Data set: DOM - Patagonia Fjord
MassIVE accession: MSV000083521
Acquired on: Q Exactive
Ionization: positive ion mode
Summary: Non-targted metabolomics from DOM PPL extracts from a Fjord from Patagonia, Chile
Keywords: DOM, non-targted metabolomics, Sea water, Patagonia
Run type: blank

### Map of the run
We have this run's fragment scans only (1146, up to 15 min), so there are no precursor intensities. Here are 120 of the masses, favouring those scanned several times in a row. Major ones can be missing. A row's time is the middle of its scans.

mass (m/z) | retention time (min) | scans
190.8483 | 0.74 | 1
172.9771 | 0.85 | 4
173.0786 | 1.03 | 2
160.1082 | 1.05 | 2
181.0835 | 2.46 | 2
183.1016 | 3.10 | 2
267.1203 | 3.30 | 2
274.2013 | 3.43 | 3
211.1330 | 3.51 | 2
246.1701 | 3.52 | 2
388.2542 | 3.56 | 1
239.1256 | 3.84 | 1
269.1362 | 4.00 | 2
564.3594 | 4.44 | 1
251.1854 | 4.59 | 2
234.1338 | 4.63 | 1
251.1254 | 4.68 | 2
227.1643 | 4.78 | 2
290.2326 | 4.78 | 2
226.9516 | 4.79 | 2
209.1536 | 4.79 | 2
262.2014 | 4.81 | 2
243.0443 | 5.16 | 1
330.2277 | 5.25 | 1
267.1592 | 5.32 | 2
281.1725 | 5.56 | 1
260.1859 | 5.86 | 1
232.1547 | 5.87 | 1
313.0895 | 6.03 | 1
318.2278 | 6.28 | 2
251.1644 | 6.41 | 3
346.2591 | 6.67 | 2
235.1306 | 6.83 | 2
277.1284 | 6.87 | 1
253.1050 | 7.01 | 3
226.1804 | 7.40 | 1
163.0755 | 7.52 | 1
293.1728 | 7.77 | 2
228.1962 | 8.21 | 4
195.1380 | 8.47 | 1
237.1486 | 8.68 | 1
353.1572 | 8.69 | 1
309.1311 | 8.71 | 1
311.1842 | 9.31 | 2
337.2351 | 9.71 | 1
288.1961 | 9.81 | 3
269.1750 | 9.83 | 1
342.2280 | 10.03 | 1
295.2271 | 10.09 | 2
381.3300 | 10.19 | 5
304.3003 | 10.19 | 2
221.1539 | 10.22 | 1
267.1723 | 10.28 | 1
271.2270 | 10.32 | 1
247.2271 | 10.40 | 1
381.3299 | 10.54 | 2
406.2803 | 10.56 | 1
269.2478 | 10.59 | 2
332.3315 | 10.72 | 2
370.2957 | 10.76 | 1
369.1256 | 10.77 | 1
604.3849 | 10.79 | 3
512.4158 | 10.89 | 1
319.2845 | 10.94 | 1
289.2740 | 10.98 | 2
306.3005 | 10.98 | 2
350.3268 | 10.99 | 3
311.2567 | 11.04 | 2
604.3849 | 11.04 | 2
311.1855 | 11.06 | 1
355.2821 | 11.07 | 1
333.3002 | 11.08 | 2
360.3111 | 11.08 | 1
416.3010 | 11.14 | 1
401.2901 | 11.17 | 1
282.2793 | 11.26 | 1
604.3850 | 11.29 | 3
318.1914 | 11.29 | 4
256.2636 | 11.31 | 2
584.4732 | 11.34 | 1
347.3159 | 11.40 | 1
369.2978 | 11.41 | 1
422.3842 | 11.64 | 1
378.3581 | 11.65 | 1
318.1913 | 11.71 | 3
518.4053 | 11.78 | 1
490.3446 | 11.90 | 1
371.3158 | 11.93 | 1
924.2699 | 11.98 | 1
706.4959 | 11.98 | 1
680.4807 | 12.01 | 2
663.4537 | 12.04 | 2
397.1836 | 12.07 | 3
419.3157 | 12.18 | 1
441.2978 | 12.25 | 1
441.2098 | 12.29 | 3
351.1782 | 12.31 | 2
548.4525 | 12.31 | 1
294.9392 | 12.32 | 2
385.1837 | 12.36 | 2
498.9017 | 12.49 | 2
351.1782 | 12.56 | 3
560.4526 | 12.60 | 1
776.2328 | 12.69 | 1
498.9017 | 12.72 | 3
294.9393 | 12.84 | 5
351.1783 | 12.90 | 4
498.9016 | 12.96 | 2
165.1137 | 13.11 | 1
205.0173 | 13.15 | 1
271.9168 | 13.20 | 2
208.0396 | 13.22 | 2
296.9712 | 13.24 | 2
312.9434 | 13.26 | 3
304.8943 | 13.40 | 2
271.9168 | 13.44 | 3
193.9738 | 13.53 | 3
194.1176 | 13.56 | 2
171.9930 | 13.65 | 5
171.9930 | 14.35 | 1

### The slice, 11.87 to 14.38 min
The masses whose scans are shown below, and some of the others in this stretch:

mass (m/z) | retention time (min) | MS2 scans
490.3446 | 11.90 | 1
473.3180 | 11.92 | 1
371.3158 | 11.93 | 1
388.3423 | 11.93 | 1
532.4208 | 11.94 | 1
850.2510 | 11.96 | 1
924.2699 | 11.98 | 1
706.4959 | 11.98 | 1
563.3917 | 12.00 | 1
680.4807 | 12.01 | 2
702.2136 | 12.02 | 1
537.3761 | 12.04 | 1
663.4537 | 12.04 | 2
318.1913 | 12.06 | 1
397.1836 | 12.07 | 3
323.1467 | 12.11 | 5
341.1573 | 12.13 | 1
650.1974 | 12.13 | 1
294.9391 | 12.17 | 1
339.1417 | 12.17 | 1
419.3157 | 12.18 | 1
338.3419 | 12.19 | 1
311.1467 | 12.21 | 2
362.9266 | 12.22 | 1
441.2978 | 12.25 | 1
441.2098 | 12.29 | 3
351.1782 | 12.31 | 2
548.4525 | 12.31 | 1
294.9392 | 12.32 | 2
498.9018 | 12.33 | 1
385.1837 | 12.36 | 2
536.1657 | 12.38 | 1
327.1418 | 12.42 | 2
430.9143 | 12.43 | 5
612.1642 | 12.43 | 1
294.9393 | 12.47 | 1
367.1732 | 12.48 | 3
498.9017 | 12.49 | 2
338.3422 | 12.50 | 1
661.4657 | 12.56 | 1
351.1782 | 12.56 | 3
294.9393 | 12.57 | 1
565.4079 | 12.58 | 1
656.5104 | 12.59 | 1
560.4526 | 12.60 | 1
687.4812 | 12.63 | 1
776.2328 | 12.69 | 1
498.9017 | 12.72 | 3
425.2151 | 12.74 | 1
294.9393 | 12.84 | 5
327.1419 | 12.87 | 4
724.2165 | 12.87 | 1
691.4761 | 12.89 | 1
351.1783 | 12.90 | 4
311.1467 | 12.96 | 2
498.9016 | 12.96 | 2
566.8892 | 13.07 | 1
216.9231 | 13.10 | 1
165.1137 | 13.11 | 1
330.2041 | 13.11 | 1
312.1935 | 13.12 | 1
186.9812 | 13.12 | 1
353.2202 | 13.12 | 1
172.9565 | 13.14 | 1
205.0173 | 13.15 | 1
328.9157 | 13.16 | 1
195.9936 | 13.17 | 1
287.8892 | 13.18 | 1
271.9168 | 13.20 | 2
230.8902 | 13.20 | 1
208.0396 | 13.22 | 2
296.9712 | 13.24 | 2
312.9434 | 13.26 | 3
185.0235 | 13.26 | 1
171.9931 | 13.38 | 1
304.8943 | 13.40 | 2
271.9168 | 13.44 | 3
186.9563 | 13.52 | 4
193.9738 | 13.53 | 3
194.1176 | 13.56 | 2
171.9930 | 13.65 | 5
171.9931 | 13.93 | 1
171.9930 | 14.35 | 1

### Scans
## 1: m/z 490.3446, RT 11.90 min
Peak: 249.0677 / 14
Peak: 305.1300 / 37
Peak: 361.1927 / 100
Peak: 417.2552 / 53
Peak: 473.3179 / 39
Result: Tentative composition C29H49NO3P+. Estimated probability 0.78. Likely class: Benzene and substituted derivatives.
Peak assignments: 473.3179: C29H46O3P+ (NH3 lost) | 417.2552: C25H38O3P+ (C4H11N lost) | 361.1927: C21H30O3P+ | 305.1300: C17H22O3P+ | 249.0677: C13H14O3P+

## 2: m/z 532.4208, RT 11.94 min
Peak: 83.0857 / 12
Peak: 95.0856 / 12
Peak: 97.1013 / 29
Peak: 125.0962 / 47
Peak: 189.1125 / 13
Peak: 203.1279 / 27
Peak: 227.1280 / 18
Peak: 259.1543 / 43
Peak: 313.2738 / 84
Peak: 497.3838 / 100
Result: Ion C29H58NO7+, likely [M+NH4]+ of C29H54O7; structure open. Estimated probability 1.00. Likely class: Glycerolipids.
Chance of each structure for C29H54O7 [M+NH4]+: CCCCCCCCCCCCCCCC(=O)OCC(CO)OC(=O)CCCCCCCC(=O)OC (in silico), p=0.05 | CCCCCCCCCCCCCCCC(=O)OC(CO)COC(=O)CCCCCCCC(=O)OC (in silico), p=0.05 | none of these, p=0.90
Peak assignments: 497.3838: C29H53O6+ (H2O + NH3 lost) | 313.2738: C19H37O3+ | 259.1543: C13H23O5+ | 227.1280: C12H19O4+ | 203.1279: C10H19O4+ | 189.1125: C9H17O4+ | 125.0962: C8H13O+ | 97.1013: C7H13+ | 95.0856: C7H11+ | 83.0857: C6H11+

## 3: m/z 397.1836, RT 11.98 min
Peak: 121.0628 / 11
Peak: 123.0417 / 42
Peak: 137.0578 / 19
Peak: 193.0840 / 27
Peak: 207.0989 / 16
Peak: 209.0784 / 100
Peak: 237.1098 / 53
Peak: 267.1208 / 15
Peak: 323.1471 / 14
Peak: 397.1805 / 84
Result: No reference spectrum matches. Ranked ion formulas (unconfirmed): C18H30NaO8+, score 0.34.

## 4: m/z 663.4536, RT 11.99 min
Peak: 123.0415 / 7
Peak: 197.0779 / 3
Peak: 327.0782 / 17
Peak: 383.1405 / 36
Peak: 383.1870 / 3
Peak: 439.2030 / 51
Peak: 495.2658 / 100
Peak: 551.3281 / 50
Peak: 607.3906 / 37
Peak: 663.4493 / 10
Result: Tris(2,4-di-tert-butylphenyl)phosphate, C42H63O4P, [M+H]+, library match (level 2). SMILES CC(C)(C)c1ccc(OP(=O)(Oc2ccc(C(C)(C)C)cc2C(C)(C)C)Oc2ccc(C(C)(C)C)cc2C(C)(C)C)c(C(C)(C)C)c1.
Peak assignments: 663.4493: C42H64O4P+ (precursor) | 607.3906: C38H56O4P+ (C4H8 lost) | 551.3281: C34H48O4P+ | 495.2658: C30H40O4P+ | 439.2030: C26H32O4P+ | 383.1405: C22H24O4P+

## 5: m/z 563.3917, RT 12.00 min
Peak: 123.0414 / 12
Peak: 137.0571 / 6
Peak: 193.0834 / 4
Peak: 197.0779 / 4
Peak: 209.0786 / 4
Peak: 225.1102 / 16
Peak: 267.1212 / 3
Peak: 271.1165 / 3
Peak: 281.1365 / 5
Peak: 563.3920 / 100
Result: Tentative composition C31H56NaO7+. A better scan would help confirm this. Estimated probability 0.75.
Peak assignments: 563.3920: C31H56NaO7+ (precursor) | 281.1365: C13H22NaO5+ | 267.1212: C12H20NaO5+ | 225.1102: C10H18NaO4+ | 209.0786: C9H14NaO4+ | 197.0779: C8H14NaO4+ | 193.0834: C9H14NaO3+ | 137.0571: C6H10NaO2+ | 123.0414: C5H8NaO2+

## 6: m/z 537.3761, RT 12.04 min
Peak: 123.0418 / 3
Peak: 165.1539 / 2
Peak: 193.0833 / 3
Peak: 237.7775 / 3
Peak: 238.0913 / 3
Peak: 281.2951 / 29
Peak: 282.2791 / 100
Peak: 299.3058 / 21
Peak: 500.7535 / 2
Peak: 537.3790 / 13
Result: Tentative composition C29H54NaO7+. Another ion of the same compound would help confirm this. Some main peaks are unassigned, so the spectrum may be mixed.

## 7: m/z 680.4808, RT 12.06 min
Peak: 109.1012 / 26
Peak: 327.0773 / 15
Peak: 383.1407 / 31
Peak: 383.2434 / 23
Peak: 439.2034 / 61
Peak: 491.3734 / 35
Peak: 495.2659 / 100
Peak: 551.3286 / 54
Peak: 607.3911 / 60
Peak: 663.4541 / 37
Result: Elutes with scan 4, and the two masses fit one molecule, C42H63O4P, as [M+H]+ there and [M+NH4]+ here. Likely Tris(2,4-di-tert-butylphenyl)phosphate, CC(C)(C)c1ccc(OP(=O)(Oc2ccc(C(C)(C)C)cc2C(C)(C)C)Oc2ccc(C(C)(C)C)cc2C(C)(C)C)c(C(C)(C)C)c1 or a close isomer (C42H63O4P, [M+NH4]+). Estimated probability 0.89.
Chance of each structure for C42H63O4P [M+NH4]+: Tris(2,4-di-tert-butylphenyl)phosphate, CC(C)(C)c1ccc(OP(=O)(Oc2ccc(C(C)(C)C)cc2C(C)(C)C)Oc2ccc(C(C)(C)C)cc2C(C)(C)C)c(C(C)(C)C)c1, p=0.41 | none of these, p=0.59
Peak assignments: 663.4541: C42H64O4P+ (NH3 lost) | 607.3911: C38H56O4P+ (C4H11N lost) | 551.3286: C34H48O4P+ | 495.2659: C30H40O4P+ | 439.2034: C26H32O4P+ | 383.1407: C22H24O4P+ | 327.0773: C18H16O4P+ | 109.1012: C8H13+

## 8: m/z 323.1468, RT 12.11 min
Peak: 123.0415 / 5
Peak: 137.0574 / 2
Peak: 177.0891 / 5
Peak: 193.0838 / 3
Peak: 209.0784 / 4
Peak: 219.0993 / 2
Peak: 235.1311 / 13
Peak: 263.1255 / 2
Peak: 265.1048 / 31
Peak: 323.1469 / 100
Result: Ion C15H24NaO6+, likely [M+Na]+ of C15H24O6; structure open. Estimated probability 0.88.
Peak assignments: 323.1469: C15H24NaO6+ (precursor) | 265.1048: C12H18NaO5+ (C3H6O lost) | 263.1255: C13H20NaO4+ (C2H4O2 lost) | 235.1311: C12H20NaO3+ (C3H4O3 lost) | 219.0993: C11H16NaO3+ | 209.0784: C9H14NaO4+ | 193.0838: C9H14NaO3+ | 177.0891: C9H14NaO2+ | 137.0574: C6H10NaO2+ | 123.0415: C5H8NaO2+

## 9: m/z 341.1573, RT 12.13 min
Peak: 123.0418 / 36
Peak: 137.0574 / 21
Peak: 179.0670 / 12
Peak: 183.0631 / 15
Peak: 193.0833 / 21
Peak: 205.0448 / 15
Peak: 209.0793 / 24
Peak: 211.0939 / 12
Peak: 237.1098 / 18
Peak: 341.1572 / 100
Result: Ion C15H26NaO7+, likely [M+Na]+ of C15H26O7; structure open. Estimated probability 0.74.
Peak assignments: 341.1572: C15H26NaO7+ (precursor) | 237.1098: C11H18NaO4+ | 211.0939: C9H16NaO4+ | 209.0793: C9H14NaO4+ | 193.0833: C9H14NaO3+ | 183.0631: C7H12NaO4+ | 179.0670: C8H12NaO3+ | 137.0574: C6H10NaO2+ | 123.0418: C5H8NaO2+

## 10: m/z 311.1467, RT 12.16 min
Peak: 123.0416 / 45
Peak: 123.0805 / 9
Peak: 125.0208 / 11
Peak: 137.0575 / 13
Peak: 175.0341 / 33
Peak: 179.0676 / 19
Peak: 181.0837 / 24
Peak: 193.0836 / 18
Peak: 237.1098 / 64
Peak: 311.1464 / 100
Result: Ion C14H24NaO6+, likely [M+Na]+ of C14H24O6; structure open. Estimated probability 0.86.
Peak assignments: 311.1464: C14H24NaO6+ (precursor) | 237.1098: C11H18NaO4+ (C3H6O2 lost) | 193.0836: C9H14NaO3+ | 181.0837: C8H14NaO3+ | 179.0676: C8H12NaO3+ | 137.0575: C6H10NaO2+ | 125.0208: C4H6NaO3+ | 123.0805: C8H11O+ | 123.0416: C5H8NaO2+

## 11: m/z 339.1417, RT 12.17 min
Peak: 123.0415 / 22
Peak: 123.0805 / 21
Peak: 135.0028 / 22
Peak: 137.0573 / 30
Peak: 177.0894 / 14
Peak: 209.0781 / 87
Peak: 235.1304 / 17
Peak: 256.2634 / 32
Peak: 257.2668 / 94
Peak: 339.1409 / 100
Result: Ion C15H24NaO7+, likely [M+Na]+ of C15H24O7; structure open. Estimated probability 0.78.
Peak assignments: 339.1409: C15H24NaO7+ (precursor) | 235.1304: C12H20NaO3+ | 209.0781: C9H14NaO4+ | 177.0894: C9H14NaO2+ | 137.0573: C6H10NaO2+ | 123.0805: C8H11O+ | 123.0415: C5H8NaO2+

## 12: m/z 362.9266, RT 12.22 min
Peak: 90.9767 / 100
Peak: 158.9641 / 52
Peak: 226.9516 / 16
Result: Reads as salt cluster ion. Estimated probability 0.94.

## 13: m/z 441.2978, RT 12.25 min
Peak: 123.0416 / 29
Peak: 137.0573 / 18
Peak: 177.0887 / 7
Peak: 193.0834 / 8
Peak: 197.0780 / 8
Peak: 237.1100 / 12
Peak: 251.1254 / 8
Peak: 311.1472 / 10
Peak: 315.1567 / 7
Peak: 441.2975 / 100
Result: Tentatively CCCCC(C)CCCOC(=O)c1ccccc1C(=O)OCCCCCCC(C)C or a related isomer (C26H42O4, [M+Na]+). Another ion of the same compound would help confirm this. Estimated probability 0.51.
Peak assignments: 441.2975: C26H42NaO4+ (precursor) | 315.1567: C17H24NaO4+ | 251.1254: C12H20NaO4+ | 237.1100: C11H18NaO4+ | 197.0780: C8H14NaO4+ | 193.0834: C9H14NaO3+ | 177.0887: C9H14NaO2+ | 137.0573: C6H10NaO2+ | 123.0416: C5H8NaO2+

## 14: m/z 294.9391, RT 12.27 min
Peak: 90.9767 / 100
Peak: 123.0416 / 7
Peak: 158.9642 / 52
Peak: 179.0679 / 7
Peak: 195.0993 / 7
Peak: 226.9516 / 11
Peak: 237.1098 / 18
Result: Reads as salt cluster ion. Estimated probability 0.80.

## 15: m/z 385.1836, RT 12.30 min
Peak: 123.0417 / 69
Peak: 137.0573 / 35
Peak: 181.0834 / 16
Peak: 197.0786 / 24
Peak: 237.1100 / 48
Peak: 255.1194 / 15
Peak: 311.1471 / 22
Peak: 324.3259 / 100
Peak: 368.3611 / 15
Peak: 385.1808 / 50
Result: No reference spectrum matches. No formula scored well.

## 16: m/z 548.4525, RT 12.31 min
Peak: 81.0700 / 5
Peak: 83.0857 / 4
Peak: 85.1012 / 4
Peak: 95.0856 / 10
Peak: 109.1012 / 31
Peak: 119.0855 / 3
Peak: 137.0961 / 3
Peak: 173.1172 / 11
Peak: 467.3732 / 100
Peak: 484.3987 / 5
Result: Ion C30H62NO7+, likely [M+NH4]+ of C30H58O7; structure open. Estimated probability 0.96.
Peak assignments: 484.3987: C28H54NO5+ | 467.3732: C28H51O5+ | 173.1172: C9H17O3+ | 109.1012: C8H13+ | 95.0856: C7H11+ | 81.0700: C6H9+

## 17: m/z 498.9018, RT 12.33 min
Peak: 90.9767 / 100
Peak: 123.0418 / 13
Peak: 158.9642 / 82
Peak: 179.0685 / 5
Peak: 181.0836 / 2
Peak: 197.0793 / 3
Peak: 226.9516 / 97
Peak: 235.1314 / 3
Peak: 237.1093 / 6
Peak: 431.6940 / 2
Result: Reads as salt cluster ion. Estimated probability 0.64.

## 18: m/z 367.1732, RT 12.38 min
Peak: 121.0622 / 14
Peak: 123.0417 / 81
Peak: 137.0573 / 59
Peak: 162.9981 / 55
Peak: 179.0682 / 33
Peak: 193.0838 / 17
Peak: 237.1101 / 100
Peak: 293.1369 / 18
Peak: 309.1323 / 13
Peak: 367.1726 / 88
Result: Ion C17H28NaO7+, likely [M+Na]+ of C17H28O7; structure open. Estimated probability 0.83.
Peak assignments: 367.1726: C17H28NaO7+ (precursor) | 293.1369: C14H22NaO5+ (C3H6O2 lost) | 237.1101: C11H18NaO4+ | 193.0838: C9H14NaO3+ | 179.0682: C8H12NaO3+ | 137.0573: C6H10NaO2+ | 123.0417: C5H8NaO2+ | 121.0622: C6H10NaO+

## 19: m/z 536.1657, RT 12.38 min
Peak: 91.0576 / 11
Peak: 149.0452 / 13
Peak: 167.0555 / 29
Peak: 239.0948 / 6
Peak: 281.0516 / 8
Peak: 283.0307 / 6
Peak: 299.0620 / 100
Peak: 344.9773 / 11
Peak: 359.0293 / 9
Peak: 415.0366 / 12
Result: Reads as siloxane background ion. Estimated probability 0.95.

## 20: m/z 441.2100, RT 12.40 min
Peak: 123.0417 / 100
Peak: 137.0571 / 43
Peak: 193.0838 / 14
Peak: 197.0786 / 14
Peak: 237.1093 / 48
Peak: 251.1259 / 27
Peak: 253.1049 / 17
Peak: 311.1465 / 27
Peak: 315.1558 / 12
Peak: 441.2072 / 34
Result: Tentative composition C20H34NaO9+. Estimated probability 0.65.
Peak assignments: 441.2072: C20H34NaO9+ (precursor) | 311.1465: C14H24NaO6+ | 253.1049: C11H18NaO5+ | 251.1259: C12H20NaO4+ | 237.1093: C11H18NaO4+ | 197.0786: C8H14NaO4+ | 193.0838: C9H14NaO3+ | 137.0571: C6H10NaO2+ | 123.0417: C5H8NaO2+

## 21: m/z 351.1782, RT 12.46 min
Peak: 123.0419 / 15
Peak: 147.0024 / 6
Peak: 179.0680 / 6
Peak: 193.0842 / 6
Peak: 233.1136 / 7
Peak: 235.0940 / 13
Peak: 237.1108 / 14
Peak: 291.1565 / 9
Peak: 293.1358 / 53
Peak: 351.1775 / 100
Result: Ion C17H28NaO6+, likely [M+Na]+ of C17H28O6; structure open. Estimated probability 0.84.
Peak assignments: 351.1775: C17H28NaO6+ (precursor) | 293.1358: C14H22NaO5+ (C3H6O lost) | 291.1565: C15H24NaO4+ (C2H4O2 lost) | 237.1108: C11H18NaO4+ | 235.0940: C11H16NaO4+ | 193.0842: C9H14NaO3+ | 179.0680: C8H12NaO3+ | 123.0419: C5H8NaO2+

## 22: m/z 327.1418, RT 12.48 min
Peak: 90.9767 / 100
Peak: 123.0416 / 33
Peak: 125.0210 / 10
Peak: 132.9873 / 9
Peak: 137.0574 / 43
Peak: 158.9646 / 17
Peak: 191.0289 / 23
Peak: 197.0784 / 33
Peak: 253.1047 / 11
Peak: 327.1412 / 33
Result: Ion C14H24NaO7+, likely [M+Na]+ of C14H24O7; structure open.

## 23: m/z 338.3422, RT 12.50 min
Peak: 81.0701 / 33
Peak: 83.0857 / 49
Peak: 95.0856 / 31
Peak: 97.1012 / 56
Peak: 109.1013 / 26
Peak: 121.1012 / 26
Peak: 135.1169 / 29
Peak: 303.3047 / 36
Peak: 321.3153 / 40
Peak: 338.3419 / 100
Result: Ion C22H44NO+, likely [M+H]+ of C22H43NO; structure open. Estimated probability 0.96. Likely class: Fatty Acyls.
Peak assignments: 338.3419: C22H44NO+ (precursor) | 321.3153: C22H41O+ (NH3 lost) | 303.3047: C22H39+ (H2O + NH3 lost) | 135.1169: C10H15+ | 121.1012: C9H13+ | 109.1013: C8H13+ | 97.1012: C7H13+ | 95.0856: C7H11+ | 83.0857: C6H11+ | 81.0701: C6H9+

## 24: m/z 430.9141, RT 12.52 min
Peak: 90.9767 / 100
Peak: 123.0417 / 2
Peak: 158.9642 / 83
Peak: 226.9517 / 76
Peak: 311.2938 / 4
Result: Reads as salt cluster ion. Estimated probability 0.84.

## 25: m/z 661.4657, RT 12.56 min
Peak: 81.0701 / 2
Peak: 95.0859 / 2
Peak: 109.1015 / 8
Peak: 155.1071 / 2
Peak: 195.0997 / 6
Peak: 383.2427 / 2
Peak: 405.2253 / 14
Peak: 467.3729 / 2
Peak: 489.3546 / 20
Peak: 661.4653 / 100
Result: Tentative composition C37H66NaO8+.
Peak assignments: 661.4653: C37H66NaO8+ (precursor) | 489.3546: C28H50NaO5+ | 467.3729: C28H51O5+ | 405.2253: C21H34NaO6+ | 383.2427: C21H35O6+ | 195.0997: C9H16NaO3+ | 155.1071: C9H15O2+ | 109.1015: C8H13+ | 95.0859: C7H11+ | 81.0701: C6H9+

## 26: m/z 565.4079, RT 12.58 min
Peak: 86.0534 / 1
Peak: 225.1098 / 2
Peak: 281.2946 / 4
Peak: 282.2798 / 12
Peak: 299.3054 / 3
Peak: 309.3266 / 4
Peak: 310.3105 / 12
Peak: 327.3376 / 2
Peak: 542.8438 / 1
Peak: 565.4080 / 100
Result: Ion formula C31H58NaO7+; adduct and structure open. Another ion of the same compound would help confirm this.

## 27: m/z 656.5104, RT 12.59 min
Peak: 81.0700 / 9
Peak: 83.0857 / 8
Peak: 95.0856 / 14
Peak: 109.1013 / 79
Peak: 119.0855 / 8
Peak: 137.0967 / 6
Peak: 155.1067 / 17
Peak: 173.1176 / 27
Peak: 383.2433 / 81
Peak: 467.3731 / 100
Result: Ion formula C37H70NO8+; adduct and structure open. Estimated probability 0.99.
Peak assignments: 467.3731: C28H51O5+ | 383.2433: C21H35O6+ | 173.1176: C9H17O3+ | 155.1067: C9H15O2+ | 137.0967: C9H13O+ | 119.0855: C9H11+ | 109.1013: C8H13+ | 95.0856: C7H11+ | 83.0857: C6H11+ | 81.0700: C6H9+

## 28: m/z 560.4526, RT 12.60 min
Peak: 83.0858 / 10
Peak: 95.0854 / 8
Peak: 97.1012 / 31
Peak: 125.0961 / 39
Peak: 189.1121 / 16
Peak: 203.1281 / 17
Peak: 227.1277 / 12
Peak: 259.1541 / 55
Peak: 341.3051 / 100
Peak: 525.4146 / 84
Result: Tentative composition C31H62NO7+.
Peak assignments: 525.4146: C31H57O6+ (H2O + NH3 lost) | 341.3051: C21H41O3+ | 259.1541: C13H23O5+ | 227.1277: C12H19O4+ | 203.1281: C10H19O4+ | 189.1121: C9H17O4+ | 125.0961: C8H13O+ | 97.1012: C7H13+ | 95.0854: C7H11+ | 83.0858: C6H11+

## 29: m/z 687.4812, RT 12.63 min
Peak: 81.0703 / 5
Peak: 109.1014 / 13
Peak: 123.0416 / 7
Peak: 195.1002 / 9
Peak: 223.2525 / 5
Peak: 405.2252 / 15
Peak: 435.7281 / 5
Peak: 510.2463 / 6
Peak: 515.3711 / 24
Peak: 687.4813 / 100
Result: Tentative composition C39H68NaO8+. Estimated probability 0.68.
Peak assignments: 687.4813: C39H68NaO8+ (precursor) | 515.3711: C30H52NaO5+ | 405.2252: C21H34NaO6+ | 195.1002: C9H16NaO3+ | 123.0416: C5H8NaO2+ | 109.1014: C8H13+ | 81.0703: C6H9+

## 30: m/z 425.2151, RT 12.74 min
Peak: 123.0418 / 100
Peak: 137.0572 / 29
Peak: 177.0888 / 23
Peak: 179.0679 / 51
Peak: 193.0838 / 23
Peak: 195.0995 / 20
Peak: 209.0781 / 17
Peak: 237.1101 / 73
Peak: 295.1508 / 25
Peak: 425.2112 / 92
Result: Ion C20H34NaO8+, likely [M+Na]+ of C20H34O8; structure open. Estimated probability 0.89.
Peak assignments: 425.2112: C20H34NaO8+ (precursor) | 295.1508: C14H24NaO5+ | 237.1101: C11H18NaO4+ | 209.0781: C9H14NaO4+ | 195.0995: C9H16NaO3+ | 193.0838: C9H14NaO3+ | 179.0679: C8H12NaO3+ | 177.0888: C9H14NaO2+ | 137.0572: C6H10NaO2+ | 123.0418: C5H8NaO2+

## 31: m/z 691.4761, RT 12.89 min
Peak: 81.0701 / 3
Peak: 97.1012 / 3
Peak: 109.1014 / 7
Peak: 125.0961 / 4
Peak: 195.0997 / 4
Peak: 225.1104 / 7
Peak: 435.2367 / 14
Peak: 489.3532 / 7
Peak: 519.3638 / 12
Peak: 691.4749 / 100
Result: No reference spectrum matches. No formula scored well.

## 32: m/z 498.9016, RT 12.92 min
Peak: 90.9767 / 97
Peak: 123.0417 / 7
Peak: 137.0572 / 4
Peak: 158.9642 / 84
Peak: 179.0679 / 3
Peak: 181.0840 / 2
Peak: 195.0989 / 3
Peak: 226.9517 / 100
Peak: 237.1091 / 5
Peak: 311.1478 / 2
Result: Reads as salt cluster ion. Estimated probability 0.64.

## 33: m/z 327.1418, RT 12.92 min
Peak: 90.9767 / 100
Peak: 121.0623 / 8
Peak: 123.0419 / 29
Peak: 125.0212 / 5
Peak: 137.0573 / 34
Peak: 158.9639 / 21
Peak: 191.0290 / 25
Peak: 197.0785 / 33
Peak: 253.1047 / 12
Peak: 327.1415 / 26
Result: Ion C14H24NaO7+, likely [M+Na]+ of C14H24O7; structure open.

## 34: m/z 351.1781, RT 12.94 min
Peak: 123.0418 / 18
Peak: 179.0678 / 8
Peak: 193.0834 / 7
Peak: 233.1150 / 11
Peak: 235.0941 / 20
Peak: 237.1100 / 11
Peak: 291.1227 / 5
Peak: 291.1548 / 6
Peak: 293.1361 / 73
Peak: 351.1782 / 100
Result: Ion C17H28NaO6+, likely [M+Na]+ of C17H28O6; structure open. Estimated probability 0.85.
Peak assignments: 351.1782: C17H28NaO6+ (precursor) | 293.1361: C14H22NaO5+ (C3H6O lost) | 237.1100: C11H18NaO4+ | 235.0941: C11H16NaO4+ | 233.1150: C12H18NaO3+ | 193.0834: C9H14NaO3+ | 179.0678: C8H12NaO3+ | 123.0418: C5H8NaO2+

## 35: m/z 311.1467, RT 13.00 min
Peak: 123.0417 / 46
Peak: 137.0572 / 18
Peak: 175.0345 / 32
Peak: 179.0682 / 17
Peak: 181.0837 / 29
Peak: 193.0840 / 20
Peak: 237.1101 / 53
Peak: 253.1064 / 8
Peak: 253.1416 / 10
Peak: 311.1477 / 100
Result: Ion C14H24NaO6+, likely [M+Na]+ of C14H24O6; structure open. Estimated probability 0.86.
Peak assignments: 311.1477: C14H24NaO6+ (precursor) | 253.1416: C12H22NaO4+ (C2H2O2 lost) | 237.1101: C11H18NaO4+ (C3H6O2 lost) | 193.0840: C9H14NaO3+ | 181.0837: C8H14NaO3+ | 179.0682: C8H12NaO3+ | 137.0572: C6H10NaO2+ | 123.0417: C5H8NaO2+

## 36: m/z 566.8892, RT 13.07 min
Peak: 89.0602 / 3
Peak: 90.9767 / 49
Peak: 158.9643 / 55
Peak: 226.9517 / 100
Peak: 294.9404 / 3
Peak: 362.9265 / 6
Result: Reads as salt cluster ion. Estimated probability 0.80.

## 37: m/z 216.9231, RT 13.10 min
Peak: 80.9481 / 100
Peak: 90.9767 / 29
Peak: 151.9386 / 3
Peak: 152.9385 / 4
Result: Probably not a sample metabolite as such: salt cluster ion, C2H2O4ClNa4+. Estimated probability 0.97.

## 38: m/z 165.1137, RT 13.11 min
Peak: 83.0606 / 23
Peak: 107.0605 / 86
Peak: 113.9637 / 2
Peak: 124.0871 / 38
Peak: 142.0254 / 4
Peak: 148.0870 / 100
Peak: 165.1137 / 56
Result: Ion formula C8H13N4+; adduct and structure open. Estimated probability 1.00.
Peak assignments: 165.1137: C8H13N4+ (precursor) | 148.0870: C8H10N3+ (NH3 lost) | 124.0871: C6H10N3+ (C2H3N lost) | 107.0605: C6H7N2+ (C2H6N2 lost) | 83.0606: C4H7N2+ (C4H6N2 lost)

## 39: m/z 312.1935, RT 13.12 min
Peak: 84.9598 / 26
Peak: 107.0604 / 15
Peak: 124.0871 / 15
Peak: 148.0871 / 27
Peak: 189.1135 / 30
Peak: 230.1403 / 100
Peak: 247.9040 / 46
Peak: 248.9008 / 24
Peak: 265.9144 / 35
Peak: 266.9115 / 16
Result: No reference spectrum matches. No formula scored well.

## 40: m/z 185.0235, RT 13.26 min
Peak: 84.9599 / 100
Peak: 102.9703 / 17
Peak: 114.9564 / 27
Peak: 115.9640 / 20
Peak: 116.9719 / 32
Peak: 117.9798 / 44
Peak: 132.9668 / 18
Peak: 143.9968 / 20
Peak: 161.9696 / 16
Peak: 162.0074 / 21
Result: Reads as inorganic or metal-containing ion. Estimated probability 0.80.

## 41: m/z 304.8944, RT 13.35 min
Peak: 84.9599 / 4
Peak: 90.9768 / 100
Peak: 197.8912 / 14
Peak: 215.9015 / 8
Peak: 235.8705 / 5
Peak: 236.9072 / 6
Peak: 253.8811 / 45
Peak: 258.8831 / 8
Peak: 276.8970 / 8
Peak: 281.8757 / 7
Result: Reads as inorganic or metal-containing ion. Estimated probability 0.80.

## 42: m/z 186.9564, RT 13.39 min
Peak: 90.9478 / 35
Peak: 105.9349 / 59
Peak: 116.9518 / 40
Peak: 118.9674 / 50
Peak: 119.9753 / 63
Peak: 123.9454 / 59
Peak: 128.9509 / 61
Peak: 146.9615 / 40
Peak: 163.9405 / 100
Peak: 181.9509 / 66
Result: Reads as inorganic or metal-containing ion. Estimated probability 0.80.

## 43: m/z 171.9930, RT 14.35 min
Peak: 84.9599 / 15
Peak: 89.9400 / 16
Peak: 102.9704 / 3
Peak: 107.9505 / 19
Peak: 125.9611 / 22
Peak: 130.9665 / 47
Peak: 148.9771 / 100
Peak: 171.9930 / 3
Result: Reads as inorganic or metal-containing ion. Estimated probability 0.80.

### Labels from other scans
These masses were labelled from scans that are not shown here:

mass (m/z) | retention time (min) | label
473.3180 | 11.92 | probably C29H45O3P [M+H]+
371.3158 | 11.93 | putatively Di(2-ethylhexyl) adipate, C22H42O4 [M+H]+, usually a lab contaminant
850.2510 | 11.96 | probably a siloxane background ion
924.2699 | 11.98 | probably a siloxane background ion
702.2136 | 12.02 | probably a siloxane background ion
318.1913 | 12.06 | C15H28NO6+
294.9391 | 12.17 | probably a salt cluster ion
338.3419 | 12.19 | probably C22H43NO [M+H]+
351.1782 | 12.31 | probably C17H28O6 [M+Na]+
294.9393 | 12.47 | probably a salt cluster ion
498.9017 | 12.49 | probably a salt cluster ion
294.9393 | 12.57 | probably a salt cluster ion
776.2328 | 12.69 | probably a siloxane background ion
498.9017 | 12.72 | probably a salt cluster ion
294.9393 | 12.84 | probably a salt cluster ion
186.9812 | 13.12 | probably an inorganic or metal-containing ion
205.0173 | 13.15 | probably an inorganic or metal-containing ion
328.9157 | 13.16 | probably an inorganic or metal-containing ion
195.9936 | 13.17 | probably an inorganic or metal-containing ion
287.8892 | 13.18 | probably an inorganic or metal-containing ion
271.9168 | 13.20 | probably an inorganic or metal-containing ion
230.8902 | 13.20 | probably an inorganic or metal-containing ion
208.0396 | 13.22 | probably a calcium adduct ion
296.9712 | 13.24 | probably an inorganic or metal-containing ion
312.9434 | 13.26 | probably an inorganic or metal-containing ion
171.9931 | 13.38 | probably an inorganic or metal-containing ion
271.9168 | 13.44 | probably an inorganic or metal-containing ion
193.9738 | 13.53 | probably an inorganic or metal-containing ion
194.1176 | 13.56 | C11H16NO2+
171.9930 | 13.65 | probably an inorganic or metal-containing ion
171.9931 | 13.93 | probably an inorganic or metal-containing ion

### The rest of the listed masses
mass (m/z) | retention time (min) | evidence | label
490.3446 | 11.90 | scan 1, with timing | probably [M+NH4]+ of the molecule that gives 473.3180 (C29H45O3P)
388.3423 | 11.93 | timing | probably [M+NH4]+ of the molecule that gives 371.3158 (putatively Di(2-ethylhexyl) adipate), usually a lab contaminant
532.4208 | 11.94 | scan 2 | probably C29H54O7 [M+NH4]+
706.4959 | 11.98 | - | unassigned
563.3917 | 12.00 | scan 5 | tentatively C31H56NaO7+
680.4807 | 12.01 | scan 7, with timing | probably [M+NH4]+ of the molecule that gives 663.4537 (putatively Tris(2,4-di-tert-butylphenyl)phosphate), usually a lab contaminant
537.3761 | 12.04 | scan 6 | tentatively C29H54NaO7+ (the spectrum may be mixed)
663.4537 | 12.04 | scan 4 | putatively Tris(2,4-di-tert-butylphenyl)phosphate, C42H63O4P [M+H]+, usually a lab contaminant
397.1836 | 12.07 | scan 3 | unassigned
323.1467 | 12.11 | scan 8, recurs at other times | probably C15H24O6 [M+Na]+ (perhaps background, or a peak's tail)
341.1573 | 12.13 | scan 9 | probably C15H26O7 [M+Na]+
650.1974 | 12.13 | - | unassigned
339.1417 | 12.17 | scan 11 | probably C15H24O7 [M+Na]+
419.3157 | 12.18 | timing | probably [M+H]+ of the molecule that gives 441.2978 (tentatively CCCCC(C)CCCOC(=O)c1ccccc1C(=O)OCCCCCCC(C)C or an isomer), usually a lab contaminant
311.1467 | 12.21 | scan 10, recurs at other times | probably C14H24O6 [M+Na]+ (perhaps background, or a peak's tail)
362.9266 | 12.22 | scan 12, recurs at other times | probably a salt cluster ion (perhaps background, or a peak's tail)
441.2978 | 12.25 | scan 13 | tentatively CCCCC(C)CCCOC(=O)c1ccccc1C(=O)OCCCCCCC(C)C or an isomer, C26H42O4 [M+Na]+, usually a lab contaminant
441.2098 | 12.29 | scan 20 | tentatively C20H34NaO9+
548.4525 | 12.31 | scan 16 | probably C30H58O7 [M+NH4]+
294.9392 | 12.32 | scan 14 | probably a salt cluster ion
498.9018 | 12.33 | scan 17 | probably a salt cluster ion
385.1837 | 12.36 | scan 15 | unassigned
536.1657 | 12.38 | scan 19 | probably a siloxane background ion
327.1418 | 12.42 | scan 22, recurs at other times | probably C14H24O7 [M+Na]+ (perhaps background, or a peak's tail)
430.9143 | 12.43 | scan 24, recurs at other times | probably a salt cluster ion (perhaps background, or a peak's tail)
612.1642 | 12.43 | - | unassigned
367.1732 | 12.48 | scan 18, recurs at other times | probably C17H28O7 [M+Na]+ (perhaps background, or a peak's tail)
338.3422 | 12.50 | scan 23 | probably C22H43NO [M+H]+
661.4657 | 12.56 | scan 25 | tentatively C37H66NaO8+
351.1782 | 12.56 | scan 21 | probably C17H28O6 [M+Na]+
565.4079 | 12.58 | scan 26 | probably C31H58NaO7+
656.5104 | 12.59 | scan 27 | C37H70NO8+
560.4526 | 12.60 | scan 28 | tentatively C31H62NO7+
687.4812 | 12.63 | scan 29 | tentatively C39H68NaO8+
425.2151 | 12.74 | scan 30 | probably C20H34O8 [M+Na]+
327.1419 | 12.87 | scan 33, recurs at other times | probably C14H24O7 [M+Na]+ (perhaps background, or a peak's tail)
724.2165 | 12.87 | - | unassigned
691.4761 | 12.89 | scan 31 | unassigned
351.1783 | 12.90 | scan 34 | probably C17H28O6 [M+Na]+
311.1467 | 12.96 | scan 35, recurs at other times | probably C14H24O6 [M+Na]+ (perhaps background, or a peak's tail)
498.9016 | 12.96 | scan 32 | probably a salt cluster ion
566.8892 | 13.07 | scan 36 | probably a salt cluster ion
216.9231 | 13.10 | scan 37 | probably a salt cluster ion
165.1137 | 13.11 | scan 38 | C8H13N4+
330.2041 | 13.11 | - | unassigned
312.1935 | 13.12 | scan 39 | unassigned
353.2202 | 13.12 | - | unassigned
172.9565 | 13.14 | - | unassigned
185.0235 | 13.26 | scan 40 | probably an inorganic or metal-containing ion
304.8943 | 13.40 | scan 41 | probably an inorganic or metal-containing ion
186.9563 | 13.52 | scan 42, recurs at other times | probably an inorganic or metal-containing ion (perhaps background, or a peak's tail)
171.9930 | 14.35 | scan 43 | probably an inorganic or metal-containing ion

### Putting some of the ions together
- At 11.92 min, 2 masses probably come from one molecule, C29H45O3P: 473.3180 [M+H]+ and 490.3446 [M+NH4]+.
- At 11.93 min, 2 masses probably come from one molecule, putatively Di(2-ethylhexyl) adipate (C22H42O4), usually a lab contaminant: 371.3158 [M+H]+ and 388.3423 [M+NH4]+.
- At 12.04 min, 2 masses probably come from one molecule, putatively Tris(2,4-di-tert-butylphenyl)phosphate (C42H63O4P), usually a lab contaminant: 663.4537 [M+H]+ and 680.4807 [M+NH4]+.
- At 12.25 min, 2 masses probably come from one molecule, tentatively CCCCC(C)CCCOC(=O)c1ccccc1C(=O)OCCCCCCC(C)C or an isomer (C26H42O4), usually a lab contaminant: 441.2978 [M+Na]+ and 419.3157 [M+H]+.